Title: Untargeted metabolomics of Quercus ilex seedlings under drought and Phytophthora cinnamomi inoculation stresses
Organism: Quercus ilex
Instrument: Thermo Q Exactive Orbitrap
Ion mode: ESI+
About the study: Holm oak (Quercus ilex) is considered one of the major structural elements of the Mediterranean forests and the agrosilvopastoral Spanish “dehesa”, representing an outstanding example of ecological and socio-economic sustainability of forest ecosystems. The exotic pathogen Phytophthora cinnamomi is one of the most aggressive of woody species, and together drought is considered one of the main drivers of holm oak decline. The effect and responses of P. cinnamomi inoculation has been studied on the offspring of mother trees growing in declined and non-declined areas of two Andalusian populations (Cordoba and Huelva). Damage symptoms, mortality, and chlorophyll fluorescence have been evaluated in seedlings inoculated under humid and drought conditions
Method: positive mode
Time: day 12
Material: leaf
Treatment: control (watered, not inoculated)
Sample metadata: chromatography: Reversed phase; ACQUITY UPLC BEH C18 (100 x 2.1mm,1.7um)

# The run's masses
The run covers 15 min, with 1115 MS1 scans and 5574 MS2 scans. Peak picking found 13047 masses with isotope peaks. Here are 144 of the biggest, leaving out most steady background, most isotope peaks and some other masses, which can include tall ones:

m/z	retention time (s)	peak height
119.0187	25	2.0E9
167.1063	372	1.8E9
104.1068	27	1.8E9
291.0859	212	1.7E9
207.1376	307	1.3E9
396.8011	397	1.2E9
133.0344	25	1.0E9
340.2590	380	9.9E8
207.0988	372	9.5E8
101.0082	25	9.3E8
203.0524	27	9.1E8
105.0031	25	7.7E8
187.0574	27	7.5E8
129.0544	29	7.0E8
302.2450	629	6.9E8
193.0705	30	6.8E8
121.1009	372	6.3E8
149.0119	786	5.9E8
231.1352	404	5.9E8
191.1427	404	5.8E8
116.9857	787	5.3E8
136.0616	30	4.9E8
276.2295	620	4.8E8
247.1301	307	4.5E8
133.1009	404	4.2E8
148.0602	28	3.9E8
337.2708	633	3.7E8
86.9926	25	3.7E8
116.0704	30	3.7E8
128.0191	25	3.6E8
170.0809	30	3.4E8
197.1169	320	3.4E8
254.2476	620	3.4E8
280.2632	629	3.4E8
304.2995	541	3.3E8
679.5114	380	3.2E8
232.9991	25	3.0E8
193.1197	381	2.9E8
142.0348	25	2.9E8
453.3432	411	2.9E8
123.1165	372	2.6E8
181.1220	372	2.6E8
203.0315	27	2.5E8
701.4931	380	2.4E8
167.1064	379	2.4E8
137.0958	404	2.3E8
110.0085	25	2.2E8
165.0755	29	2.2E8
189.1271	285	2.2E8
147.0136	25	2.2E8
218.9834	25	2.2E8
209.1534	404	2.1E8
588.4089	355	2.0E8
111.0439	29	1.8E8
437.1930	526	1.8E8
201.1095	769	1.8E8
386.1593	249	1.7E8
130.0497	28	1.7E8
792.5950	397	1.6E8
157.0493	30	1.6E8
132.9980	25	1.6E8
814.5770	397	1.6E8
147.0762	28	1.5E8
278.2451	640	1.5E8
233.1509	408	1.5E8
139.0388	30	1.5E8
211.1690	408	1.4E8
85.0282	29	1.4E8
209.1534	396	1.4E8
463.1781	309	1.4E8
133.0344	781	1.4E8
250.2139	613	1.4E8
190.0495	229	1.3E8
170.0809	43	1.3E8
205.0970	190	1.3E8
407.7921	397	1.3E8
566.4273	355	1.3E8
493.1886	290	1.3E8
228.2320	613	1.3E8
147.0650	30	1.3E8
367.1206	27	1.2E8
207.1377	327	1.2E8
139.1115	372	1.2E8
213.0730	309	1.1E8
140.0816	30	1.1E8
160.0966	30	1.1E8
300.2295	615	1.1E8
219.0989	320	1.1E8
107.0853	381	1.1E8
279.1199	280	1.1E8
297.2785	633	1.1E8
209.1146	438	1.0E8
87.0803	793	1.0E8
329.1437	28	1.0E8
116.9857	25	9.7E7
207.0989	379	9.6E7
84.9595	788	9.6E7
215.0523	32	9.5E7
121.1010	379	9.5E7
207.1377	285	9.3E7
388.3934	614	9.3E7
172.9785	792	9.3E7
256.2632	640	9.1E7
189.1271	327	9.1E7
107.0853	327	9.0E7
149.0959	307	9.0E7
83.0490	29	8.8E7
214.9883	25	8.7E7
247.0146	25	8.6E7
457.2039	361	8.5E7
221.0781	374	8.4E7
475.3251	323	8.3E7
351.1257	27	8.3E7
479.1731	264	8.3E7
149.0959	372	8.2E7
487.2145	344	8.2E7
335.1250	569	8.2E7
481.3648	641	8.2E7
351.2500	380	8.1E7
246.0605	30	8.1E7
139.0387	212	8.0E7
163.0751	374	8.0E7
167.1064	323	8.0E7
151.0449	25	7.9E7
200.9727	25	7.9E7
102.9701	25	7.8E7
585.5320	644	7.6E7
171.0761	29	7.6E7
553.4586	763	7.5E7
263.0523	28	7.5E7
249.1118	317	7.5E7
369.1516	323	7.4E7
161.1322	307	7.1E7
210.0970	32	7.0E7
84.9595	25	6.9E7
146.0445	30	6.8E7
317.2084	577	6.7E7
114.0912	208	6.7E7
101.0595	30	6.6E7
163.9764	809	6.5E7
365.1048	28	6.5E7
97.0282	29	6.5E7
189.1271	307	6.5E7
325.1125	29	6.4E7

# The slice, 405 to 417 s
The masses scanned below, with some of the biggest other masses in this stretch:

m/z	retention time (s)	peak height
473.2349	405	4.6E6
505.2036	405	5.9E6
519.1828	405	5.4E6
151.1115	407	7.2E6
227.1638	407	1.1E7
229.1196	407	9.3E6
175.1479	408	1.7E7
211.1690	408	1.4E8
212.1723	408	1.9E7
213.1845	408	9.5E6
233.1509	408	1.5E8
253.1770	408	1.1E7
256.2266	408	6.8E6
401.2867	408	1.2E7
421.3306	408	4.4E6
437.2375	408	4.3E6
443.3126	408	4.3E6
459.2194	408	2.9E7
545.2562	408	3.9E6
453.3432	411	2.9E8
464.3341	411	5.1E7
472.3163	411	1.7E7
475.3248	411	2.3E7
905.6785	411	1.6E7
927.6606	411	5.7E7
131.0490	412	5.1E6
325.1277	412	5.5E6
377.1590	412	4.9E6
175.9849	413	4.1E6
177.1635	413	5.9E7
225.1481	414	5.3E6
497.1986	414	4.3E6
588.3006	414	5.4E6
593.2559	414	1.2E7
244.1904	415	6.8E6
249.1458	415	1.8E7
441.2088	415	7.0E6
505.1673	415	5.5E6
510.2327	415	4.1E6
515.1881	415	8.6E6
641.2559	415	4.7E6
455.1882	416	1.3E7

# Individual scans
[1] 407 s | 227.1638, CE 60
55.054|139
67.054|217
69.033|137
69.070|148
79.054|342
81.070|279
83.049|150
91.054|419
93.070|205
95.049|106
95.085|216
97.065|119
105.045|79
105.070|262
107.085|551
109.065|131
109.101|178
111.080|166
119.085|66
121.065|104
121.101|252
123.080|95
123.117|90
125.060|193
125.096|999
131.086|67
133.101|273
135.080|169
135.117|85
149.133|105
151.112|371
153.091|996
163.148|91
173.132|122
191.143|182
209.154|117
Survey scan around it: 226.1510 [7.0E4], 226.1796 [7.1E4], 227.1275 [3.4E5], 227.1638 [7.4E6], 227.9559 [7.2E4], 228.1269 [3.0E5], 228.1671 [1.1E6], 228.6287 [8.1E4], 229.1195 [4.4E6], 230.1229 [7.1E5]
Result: Likely formula C13H22O3 ([M+H]+, ion C13H23O3+). (p = 0.97).
Peak assignments: 55.054 C4H7+; 67.054 C5H7+; 69.033 C4H5O+; 69.070 C5H9+; 79.054 C6H7+; 81.070 C6H9+; 83.049 C5H7O+; 91.054 C7H7+; 93.070 C7H9+; 95.049 C6H7O+; 95.085 C7H11+; 97.065 C6H9O+; 105.070 C8H9+; 107.085 C8H11+; 109.065 C7H9O+; 109.101 C8H13+; 111.080 C7H11O+; 119.085 C9H11+; 121.065 C8H9O+; 121.101 C9H13+; 123.080 C8H11O+; 123.117 C9H15+; 125.060 C7H9O2+; 125.096 C8H13O+; 131.086 C10H11+; 133.101 C10H13+; 135.117 C10H15+ (C3H8O3 lost); 149.133 C11H17+ (C2H6O3 lost); 151.112 C10H15O+ (C3H8O2 lost); 153.091 C9H13O2+ (C4H10O lost); 163.148 C12H19+ (CH2O2 + H2O lost); 173.132 C13H17+ (3 H2O lost); 191.143 C13H19O+ (2 H2O lost); 209.154 C13H21O2+ (H2O lost)

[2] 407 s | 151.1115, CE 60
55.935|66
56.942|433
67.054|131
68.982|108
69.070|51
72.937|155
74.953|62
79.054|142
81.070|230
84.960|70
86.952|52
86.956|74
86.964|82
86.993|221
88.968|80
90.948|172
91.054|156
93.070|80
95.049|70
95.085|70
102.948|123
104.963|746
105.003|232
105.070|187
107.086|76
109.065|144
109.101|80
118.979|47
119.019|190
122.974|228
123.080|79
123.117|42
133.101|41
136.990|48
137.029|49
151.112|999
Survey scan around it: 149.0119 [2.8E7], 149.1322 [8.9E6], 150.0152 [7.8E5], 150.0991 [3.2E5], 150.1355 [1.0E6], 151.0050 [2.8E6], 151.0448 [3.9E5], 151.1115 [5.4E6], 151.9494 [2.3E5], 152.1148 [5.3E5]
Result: Composition C10H15O+; not identified further. Some main peaks are unassigned, so the spectrum may be mixed.

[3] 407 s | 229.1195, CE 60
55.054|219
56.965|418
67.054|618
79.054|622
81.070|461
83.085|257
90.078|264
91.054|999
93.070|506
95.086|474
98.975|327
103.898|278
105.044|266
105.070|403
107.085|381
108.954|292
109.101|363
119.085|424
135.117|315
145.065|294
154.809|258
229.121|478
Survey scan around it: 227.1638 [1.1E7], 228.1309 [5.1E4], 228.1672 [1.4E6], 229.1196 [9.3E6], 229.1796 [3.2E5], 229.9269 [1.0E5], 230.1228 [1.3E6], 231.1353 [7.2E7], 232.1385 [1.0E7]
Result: Composition C13H18NaO2+; not identified further. Another ion of the same compound would help confirm this. (p = 0.98).
Peak assignments: 55.054 C4H7+; 67.054 C5H7+; 79.054 C6H7+; 81.070 C6H9+; 83.085 C6H11+; 91.054 C7H7+; 93.070 C7H9+; 95.086 C7H11+; 105.070 C8H9+; 107.085 C8H11+; 109.101 C8H13+; 119.085 C9H11+; 135.117 C10H15+ (C3H3NaO2 lost); 145.065 C10H9O+; 229.121 C13H18NaO2+ (precursor)

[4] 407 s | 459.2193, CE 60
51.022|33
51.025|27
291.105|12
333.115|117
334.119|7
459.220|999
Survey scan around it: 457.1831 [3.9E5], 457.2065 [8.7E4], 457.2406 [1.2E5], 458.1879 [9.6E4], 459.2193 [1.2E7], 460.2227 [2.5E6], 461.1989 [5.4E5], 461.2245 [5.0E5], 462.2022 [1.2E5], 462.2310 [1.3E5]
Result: Tentative formulas, best first: C26H35O5S+ 0.45; C20H36NaO10+ 0.16. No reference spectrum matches.

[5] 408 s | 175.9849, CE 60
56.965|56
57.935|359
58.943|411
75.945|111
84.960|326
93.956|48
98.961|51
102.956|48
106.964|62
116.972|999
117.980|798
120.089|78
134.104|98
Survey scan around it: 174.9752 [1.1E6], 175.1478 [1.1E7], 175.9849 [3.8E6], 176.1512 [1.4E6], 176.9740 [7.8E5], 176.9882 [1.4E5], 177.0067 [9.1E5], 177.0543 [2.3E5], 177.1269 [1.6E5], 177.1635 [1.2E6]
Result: Likely inorganic or metal-containing ion. (p = 0.80)

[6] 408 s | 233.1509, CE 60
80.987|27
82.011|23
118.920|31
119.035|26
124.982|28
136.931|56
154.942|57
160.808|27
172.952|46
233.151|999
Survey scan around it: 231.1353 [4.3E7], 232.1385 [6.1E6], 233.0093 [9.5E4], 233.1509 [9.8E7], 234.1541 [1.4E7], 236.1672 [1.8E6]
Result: Likely inorganic or metal-containing ion. This scan alone may not settle the call. (p = 0.78)

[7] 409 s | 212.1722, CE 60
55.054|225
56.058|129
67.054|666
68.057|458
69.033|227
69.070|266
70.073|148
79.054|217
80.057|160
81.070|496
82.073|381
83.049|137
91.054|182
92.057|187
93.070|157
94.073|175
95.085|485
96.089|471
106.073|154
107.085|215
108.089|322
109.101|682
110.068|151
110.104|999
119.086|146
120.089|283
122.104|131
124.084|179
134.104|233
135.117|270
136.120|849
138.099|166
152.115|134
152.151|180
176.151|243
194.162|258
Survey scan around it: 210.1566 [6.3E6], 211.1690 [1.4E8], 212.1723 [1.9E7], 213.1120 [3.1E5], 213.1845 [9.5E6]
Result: Composition C13H23O2+; not identified further. The selected precursor is its M+1 isotope peak.

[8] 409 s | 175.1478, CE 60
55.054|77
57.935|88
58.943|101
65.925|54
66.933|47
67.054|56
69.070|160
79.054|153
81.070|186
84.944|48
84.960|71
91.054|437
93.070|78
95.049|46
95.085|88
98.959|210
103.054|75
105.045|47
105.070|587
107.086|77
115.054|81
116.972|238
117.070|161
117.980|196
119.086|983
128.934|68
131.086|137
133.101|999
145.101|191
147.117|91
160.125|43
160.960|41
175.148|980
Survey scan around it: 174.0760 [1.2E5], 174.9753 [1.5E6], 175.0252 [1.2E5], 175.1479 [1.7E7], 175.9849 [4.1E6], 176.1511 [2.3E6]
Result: Composition C13H19+; not identified further. Possibly formed in the source. (p = 0.99).
Peak assignments: 55.054 C4H7+; 67.054 C5H7+; 69.070 C5H9+; 79.054 C6H7+ (C7H12 lost); 81.070 C6H9+ (C7H10 lost); 91.054 C7H7+ (C6H12 lost); 93.070 C7H9+ (C6H10 lost); 95.085 C7H11+ (C6H8 lost); 103.054 C8H7+ (C5H12 lost); 105.070 C8H9+ (C5H10 lost); 107.086 C8H11+ (C5H8 lost); 117.070 C9H9+ (C4H10 lost); 119.086 C9H11+ (C4H8 lost); 131.086 C10H11+ (C3H8 lost); 133.101 C10H13+ (C3H6 lost); 145.101 C11H13+ (C2H6 lost); 147.117 C11H15+ (C2H4 lost); 175.148 C13H19+ (precursor)

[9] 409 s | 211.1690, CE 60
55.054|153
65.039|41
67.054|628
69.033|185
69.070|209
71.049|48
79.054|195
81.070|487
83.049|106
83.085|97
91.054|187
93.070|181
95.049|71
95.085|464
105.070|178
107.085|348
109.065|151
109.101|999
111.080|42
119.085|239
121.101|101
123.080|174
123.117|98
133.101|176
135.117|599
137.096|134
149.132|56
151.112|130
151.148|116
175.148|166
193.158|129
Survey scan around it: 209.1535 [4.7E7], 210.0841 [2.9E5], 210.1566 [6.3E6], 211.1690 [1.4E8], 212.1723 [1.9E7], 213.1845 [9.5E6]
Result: Composition C13H23O2+; not identified further. (p = 1.00).
Peak assignments: 55.054 C4H7+; 65.039 C5H5+; 67.054 C5H7+; 69.033 C4H5O+; 69.070 C5H9+; 71.049 C4H7O+; 79.054 C6H7+; 81.070 C6H9+; 83.049 C5H7O+; 83.085 C6H11+; 91.054 C7H7+; 93.070 C7H9+; 95.049 C6H7O+; 95.085 C7H11+; 105.070 C8H9+; 107.085 C8H11+; 109.065 C7H9O+; 109.101 C8H13+; 111.080 C7H11O+; 121.101 C9H13+ (C4H10O2 lost); 123.080 C8H11O+ (C5H12O lost); 123.117 C9H15+ (C4H8O2 lost); 133.101 C10H13+; 135.117 C10H15+ (C3H8O2 lost); 137.096 C9H13O+ (C4H10O lost); 149.132 C11H17+ (C2H6O2 lost); 151.112 C10H15O+ (C3H8O lost); 151.148 C11H19+ (C2H4O2 lost); 175.148 C13H19+ (2 H2O lost); 193.158 C13H21O+ (H2O lost)

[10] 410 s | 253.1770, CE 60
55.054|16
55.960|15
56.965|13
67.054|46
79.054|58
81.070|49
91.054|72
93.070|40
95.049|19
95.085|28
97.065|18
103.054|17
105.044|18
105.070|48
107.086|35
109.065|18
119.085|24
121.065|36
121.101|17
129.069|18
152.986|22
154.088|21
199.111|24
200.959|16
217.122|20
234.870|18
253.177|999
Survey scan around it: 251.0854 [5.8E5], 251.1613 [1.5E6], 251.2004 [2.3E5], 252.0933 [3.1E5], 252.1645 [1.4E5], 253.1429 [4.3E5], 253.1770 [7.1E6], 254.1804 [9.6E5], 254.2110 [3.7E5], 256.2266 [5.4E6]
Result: Small ions: 55.054 C4H7+. Formula: undetermined. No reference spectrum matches.

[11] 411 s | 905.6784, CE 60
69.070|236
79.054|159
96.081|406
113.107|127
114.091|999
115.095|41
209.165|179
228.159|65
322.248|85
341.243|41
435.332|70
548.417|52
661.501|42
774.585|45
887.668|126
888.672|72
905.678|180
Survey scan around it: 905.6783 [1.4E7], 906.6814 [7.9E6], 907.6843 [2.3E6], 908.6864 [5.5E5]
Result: Precursor loses H2O to 887.668. Small ions: 114.091 C6H12NO+, 113.107 C6H13N2+, 96.081 C6H10N+, 79.054 C6H7+, 69.070 C5H9+. Formula: undetermined. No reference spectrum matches.

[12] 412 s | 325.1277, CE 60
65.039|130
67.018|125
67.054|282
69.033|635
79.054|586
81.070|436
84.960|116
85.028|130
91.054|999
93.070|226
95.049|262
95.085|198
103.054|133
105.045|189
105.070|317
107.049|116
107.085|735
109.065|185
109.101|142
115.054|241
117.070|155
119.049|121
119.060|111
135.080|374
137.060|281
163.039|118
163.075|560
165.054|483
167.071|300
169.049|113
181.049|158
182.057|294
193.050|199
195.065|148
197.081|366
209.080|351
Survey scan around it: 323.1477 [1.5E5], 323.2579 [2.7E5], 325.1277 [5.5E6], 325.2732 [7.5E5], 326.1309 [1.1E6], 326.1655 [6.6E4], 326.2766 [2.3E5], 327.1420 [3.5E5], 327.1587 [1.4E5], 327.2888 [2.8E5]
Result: Likely formula C16H20O7 ([M+H]+, ion C16H21O7+). (p = 0.73).
Peak assignments: 65.039 C5H5+; 67.018 C4H3O+; 67.054 C5H7+; 69.033 C4H5O+; 79.054 C6H7+; 81.070 C6H9+; 85.028 C4H5O2+; 91.054 C7H7+; 93.070 C7H9+; 95.049 C6H7O+; 95.085 C7H11+; 103.054 C8H7+; 105.070 C8H9+; 107.049 C7H7O+; 107.085 C8H11+; 109.065 C7H9O+; 109.101 C8H13+; 115.054 C9H7+; 117.070 C9H9+; 119.049 C8H7O+; 135.080 C9H11O+; 137.060 C8H9O2+; 163.039 C9H7O3+; 163.075 C10H11O2+; 165.054 C9H9O3+; 167.071 C9H11O3+; 169.049 C8H9O4+; 181.049 C9H9O4+; 182.057 C9H10O4+•; 193.050 C10H9O4+; 195.065 C10H11O4+; 197.081 C10H13O4+; 209.080 C11H13O4+

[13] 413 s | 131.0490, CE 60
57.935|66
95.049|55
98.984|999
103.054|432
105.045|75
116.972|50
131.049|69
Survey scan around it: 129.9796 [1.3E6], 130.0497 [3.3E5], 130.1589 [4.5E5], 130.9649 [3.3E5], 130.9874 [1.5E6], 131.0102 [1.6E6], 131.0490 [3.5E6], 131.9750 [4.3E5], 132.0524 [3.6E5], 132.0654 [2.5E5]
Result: Best ion formula, uncertain: C9H7O+. Some main peaks are unassigned, so the spectrum may be mixed. The spectrum may be mixed.

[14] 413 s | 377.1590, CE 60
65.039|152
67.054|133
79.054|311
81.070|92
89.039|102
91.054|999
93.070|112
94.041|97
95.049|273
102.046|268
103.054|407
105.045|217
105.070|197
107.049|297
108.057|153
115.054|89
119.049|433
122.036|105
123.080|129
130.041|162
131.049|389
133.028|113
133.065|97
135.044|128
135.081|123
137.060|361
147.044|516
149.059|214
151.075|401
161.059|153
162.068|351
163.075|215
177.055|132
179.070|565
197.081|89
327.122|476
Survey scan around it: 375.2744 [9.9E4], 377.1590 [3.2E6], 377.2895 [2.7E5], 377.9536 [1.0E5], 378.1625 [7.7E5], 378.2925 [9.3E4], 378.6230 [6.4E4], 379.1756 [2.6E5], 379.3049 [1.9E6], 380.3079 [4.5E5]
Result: Composition C20H25O7+; not identified further. (p = 0.98).
Peak assignments: 65.039 C5H5+; 67.054 C5H7+; 79.054 C6H7+; 81.070 C6H9+; 89.039 C7H5+; 91.054 C7H7+; 93.070 C7H9+; 95.049 C6H7O+; 102.046 C8H6+•; 103.054 C8H7+; 105.070 C8H9+; 107.049 C7H7O+; 108.057 C7H8O+•; 115.054 C9H7+; 119.049 C8H7O+; 122.036 C7H6O2+•; 123.080 C8H11O+; 130.041 C9H6O+•; 131.049 C9H7O+; 133.028 C8H5O2+; 133.065 C9H9O+; 135.044 C8H7O2+; 135.081 C9H11O+; 137.060 C8H9O2+; 147.044 C9H7O2+; 149.059 C9H9O2+; 151.075 C9H11O2+; 161.059 C10H9O2+; 162.068 C10H10O2+•; 163.075 C10H11O2+; 177.055 C10H9O3+; 179.070 C10H11O3+; 197.081 C10H13O4+; 327.122 C19H19O5+

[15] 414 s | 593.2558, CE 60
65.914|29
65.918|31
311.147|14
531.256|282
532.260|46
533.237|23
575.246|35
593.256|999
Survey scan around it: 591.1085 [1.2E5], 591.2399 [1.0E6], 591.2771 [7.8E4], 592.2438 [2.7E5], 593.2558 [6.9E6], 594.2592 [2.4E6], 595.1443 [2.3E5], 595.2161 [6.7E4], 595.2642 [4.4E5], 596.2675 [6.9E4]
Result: Likely formula C28H42O12 ([M+Na]+, ion C28H42NaO12+). (p = 0.98).
Peak assignments: 311.147 C14H24NaO6+; 531.256 C27H40NaO9+ (CH2O3 lost); 575.246 C28H40NaO11+ (H2O lost); 593.256 C28H42NaO12+ (precursor)

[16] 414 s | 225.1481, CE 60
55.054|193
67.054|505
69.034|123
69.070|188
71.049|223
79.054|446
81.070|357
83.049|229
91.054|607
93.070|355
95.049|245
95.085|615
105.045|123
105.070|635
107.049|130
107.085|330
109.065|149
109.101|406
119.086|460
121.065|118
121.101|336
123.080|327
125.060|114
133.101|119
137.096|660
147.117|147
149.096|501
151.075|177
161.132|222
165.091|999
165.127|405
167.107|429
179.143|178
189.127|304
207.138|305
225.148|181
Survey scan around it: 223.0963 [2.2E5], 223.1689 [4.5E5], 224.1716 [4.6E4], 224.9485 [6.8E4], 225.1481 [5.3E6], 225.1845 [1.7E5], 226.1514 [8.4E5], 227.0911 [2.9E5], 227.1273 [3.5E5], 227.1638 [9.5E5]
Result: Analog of Walleminone (C=C1CC(O)C(O)C(C)C(=O)CC2C1CC2(C)C); mass difference -28.0313, -C2H4. (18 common, 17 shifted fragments) Ion C13H21O3+, neutral C13H20O3. Treat the relationship as a lead only.
Peak assignments: 55.054 C4H7+; 67.054 C5H7+; 69.034 C4H5O+; 69.070 C5H9+; 79.054 C6H7+; 81.070 C6H9+; 83.049 C5H7O+; 91.054 C7H7+; 93.070 C7H9+; 95.049 C6H7O+; 95.085 C7H11+; 105.070 C8H9+; 107.085 C8H11+; 109.065 C7H9O+; 109.101 C8H13+; 119.086 C9H11+; 121.065 C8H9O+; 121.101 C9H13+; 123.080 C8H11O+; 125.060 C7H9O2+; 133.101 C10H13+ (C3H8O3 lost); 137.096 C9H13O+ (C4H8O2 lost); 147.117 C11H15+ (C2H6O3 lost); 149.096 C10H13O+ (C3H8O2 lost); 151.075 C9H11O2+ (C4H10O lost); 161.132 C12H17+ (CH2O2 + H2O lost); 165.091 C10H13O2+ (C3H8O lost); 165.127 C11H17O+ (C2H4O2 lost); 167.107 C10H15O2+ (C3H6O lost); 179.143 C12H19O+ (CH2O2 lost); 189.127 C13H17O+ (2 H2O lost); 207.138 C13H19O2+ (H2O lost); 225.148 C13H21O3+ (precursor)

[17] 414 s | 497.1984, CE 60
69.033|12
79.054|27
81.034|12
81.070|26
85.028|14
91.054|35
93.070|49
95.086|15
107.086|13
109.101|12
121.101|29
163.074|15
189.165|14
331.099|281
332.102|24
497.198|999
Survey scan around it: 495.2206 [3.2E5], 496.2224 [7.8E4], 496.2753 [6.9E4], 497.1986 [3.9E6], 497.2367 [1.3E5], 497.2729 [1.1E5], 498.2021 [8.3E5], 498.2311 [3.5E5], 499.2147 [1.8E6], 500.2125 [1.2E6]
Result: Likely formula C22H34O11 ([M+Na]+, ion C22H34NaO11+). (p = 0.95).
Candidates for C22H34O11 [M+Na]+, with the chance of each: Cc1cc(OC2OC(COC3OC(C)C(O)C(O)C3O)C(O)C(O)C2O)c(C(C)C)cc1O (in silico) 0.07; Cc1cc(OC2OC(CO)C(O)C(O)C2OC2OC(C)C(O)C(O)C2O)c(C(C)C)cc1O 0.05; none of these 0.88
Peak assignments: 69.033 C4H5O+; 79.054 C6H7+; 81.034 C5H5O+; 81.070 C6H9+; 85.028 C4H5O2+; 91.054 C7H7+; 93.070 C7H9+; 95.086 C7H11+; 107.086 C8H11+; 109.101 C8H13+; 121.101 C9H13+; 163.074 C10H11O2+; 331.099 C12H20NaO9+; 497.198 C22H34NaO11+ (precursor)

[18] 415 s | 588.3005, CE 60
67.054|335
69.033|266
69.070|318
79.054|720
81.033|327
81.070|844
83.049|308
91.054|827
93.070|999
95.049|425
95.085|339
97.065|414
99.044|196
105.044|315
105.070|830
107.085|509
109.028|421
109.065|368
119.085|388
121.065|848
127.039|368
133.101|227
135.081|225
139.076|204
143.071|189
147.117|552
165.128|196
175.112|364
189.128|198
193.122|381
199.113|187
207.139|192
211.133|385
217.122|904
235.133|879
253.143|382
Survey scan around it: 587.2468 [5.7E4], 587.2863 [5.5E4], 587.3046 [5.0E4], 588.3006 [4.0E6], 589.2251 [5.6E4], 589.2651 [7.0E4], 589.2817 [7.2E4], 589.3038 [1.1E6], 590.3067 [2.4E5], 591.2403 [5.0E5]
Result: Appears at about the same time as scan 15, and the two masses fit one molecule, C28H42O12, as [M+Na]+ there and [M+NH4]+ here. That would make the ion C28H46NO12+.
Peak assignments: 67.054 C5H7+; 69.033 C4H5O+; 69.070 C5H9+; 79.054 C6H7+; 81.033 C5H5O+; 81.070 C6H9+; 83.049 C5H7O+; 91.054 C7H7+; 93.070 C7H9+; 95.049 C6H7O+; 95.085 C7H11+; 97.065 C6H9O+; 99.044 C5H7O2+; 105.070 C8H9+; 107.085 C8H11+; 109.028 C6H5O2+; 109.065 C7H9O+; 119.085 C9H11+; 121.065 C8H9O+; 127.039 C6H7O3+; 133.101 C10H13+; 135.081 C9H11O+; 139.076 C8H11O2+; 143.071 C7H11O3+; 147.117 C11H15+; 165.128 C11H17O+; 175.112 C12H15O+; 189.128 C13H17O+; 193.122 C12H17O2+; 211.133 C12H19O3+; 217.122 C14H17O2+; 235.133 C14H19O3+; 253.143 C14H21O4+

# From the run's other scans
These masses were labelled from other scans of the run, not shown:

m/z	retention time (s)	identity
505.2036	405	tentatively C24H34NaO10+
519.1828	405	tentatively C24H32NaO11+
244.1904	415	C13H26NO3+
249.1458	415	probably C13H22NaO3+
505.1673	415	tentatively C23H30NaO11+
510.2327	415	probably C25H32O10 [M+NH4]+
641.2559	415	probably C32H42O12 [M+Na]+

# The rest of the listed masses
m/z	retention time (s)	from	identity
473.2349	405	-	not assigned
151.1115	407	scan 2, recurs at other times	probably C10H15O+ (the spectrum may be mixed) (perhaps background, or a peak's tail)
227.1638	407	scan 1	probably C13H22O3 [M+H]+
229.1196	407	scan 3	probably C13H18NaO2+
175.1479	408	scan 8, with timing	probably [M+H-2H2O]+ of the molecule that gives 211.1690 (C13H22O2)
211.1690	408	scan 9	C13H23O2+, which with 233.1509, 175.1479, 421.3306 and 443.3126 fits [M+H]+ of C13H22O2
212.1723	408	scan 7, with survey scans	probably an isotope peak of 211.1690
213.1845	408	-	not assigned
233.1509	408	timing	probably [M+Na]+ of the molecule that gives 211.1690 (C13H22O2)
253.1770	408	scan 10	not assigned
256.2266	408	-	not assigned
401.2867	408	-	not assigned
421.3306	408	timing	probably [2M+H]+ of the molecule that gives 211.1690 (C13H22O2)
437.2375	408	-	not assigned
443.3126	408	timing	probably [2M+Na]+ of the molecule that gives 211.1690 (C13H22O2)
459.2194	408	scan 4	not assigned
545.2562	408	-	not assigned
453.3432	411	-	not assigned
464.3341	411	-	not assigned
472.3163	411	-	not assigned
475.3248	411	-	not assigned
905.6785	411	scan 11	not assigned
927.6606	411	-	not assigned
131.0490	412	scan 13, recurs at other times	tentatively C9H7O+ (the spectrum may be mixed) (perhaps background, or a peak's tail)
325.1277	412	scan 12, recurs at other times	probably C16H20O7 [M+H]+ (perhaps background, or a peak's tail)
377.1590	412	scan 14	C20H25O7+
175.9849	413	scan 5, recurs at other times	probably an inorganic or metal-containing ion (perhaps background, or a peak's tail)
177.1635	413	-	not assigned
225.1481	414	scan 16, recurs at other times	C13H21O3+ (perhaps background, or a peak's tail)
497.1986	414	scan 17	probably C22H34O11 [M+Na]+
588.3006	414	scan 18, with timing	probably [M+NH4]+ of the molecule that gives 593.2559 (C28H42O12)
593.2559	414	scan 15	probably C28H42O12 [M+Na]+
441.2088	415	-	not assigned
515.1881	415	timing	probably [M+Na]+ of the molecule that gives 510.2327 (C25H32O10)
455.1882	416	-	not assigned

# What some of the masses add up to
- At 408 s, 5 masses probably come from one molecule, C13H22O2: 211.1690 [M+H]+, 233.1509 [M+Na]+, 175.1479 [M+H-2H2O]+, 421.3306 [2M+H]+ and 443.3126 [2M+Na]+.
- At 414 s, 2 masses probably come from one molecule, C28H42O12: 593.2559 [M+Na]+ and 588.3006 [M+NH4]+.
- At 415 s, 2 masses probably come from one molecule, C25H32O10: 510.2327 [M+NH4]+ and 515.1881 [M+Na]+.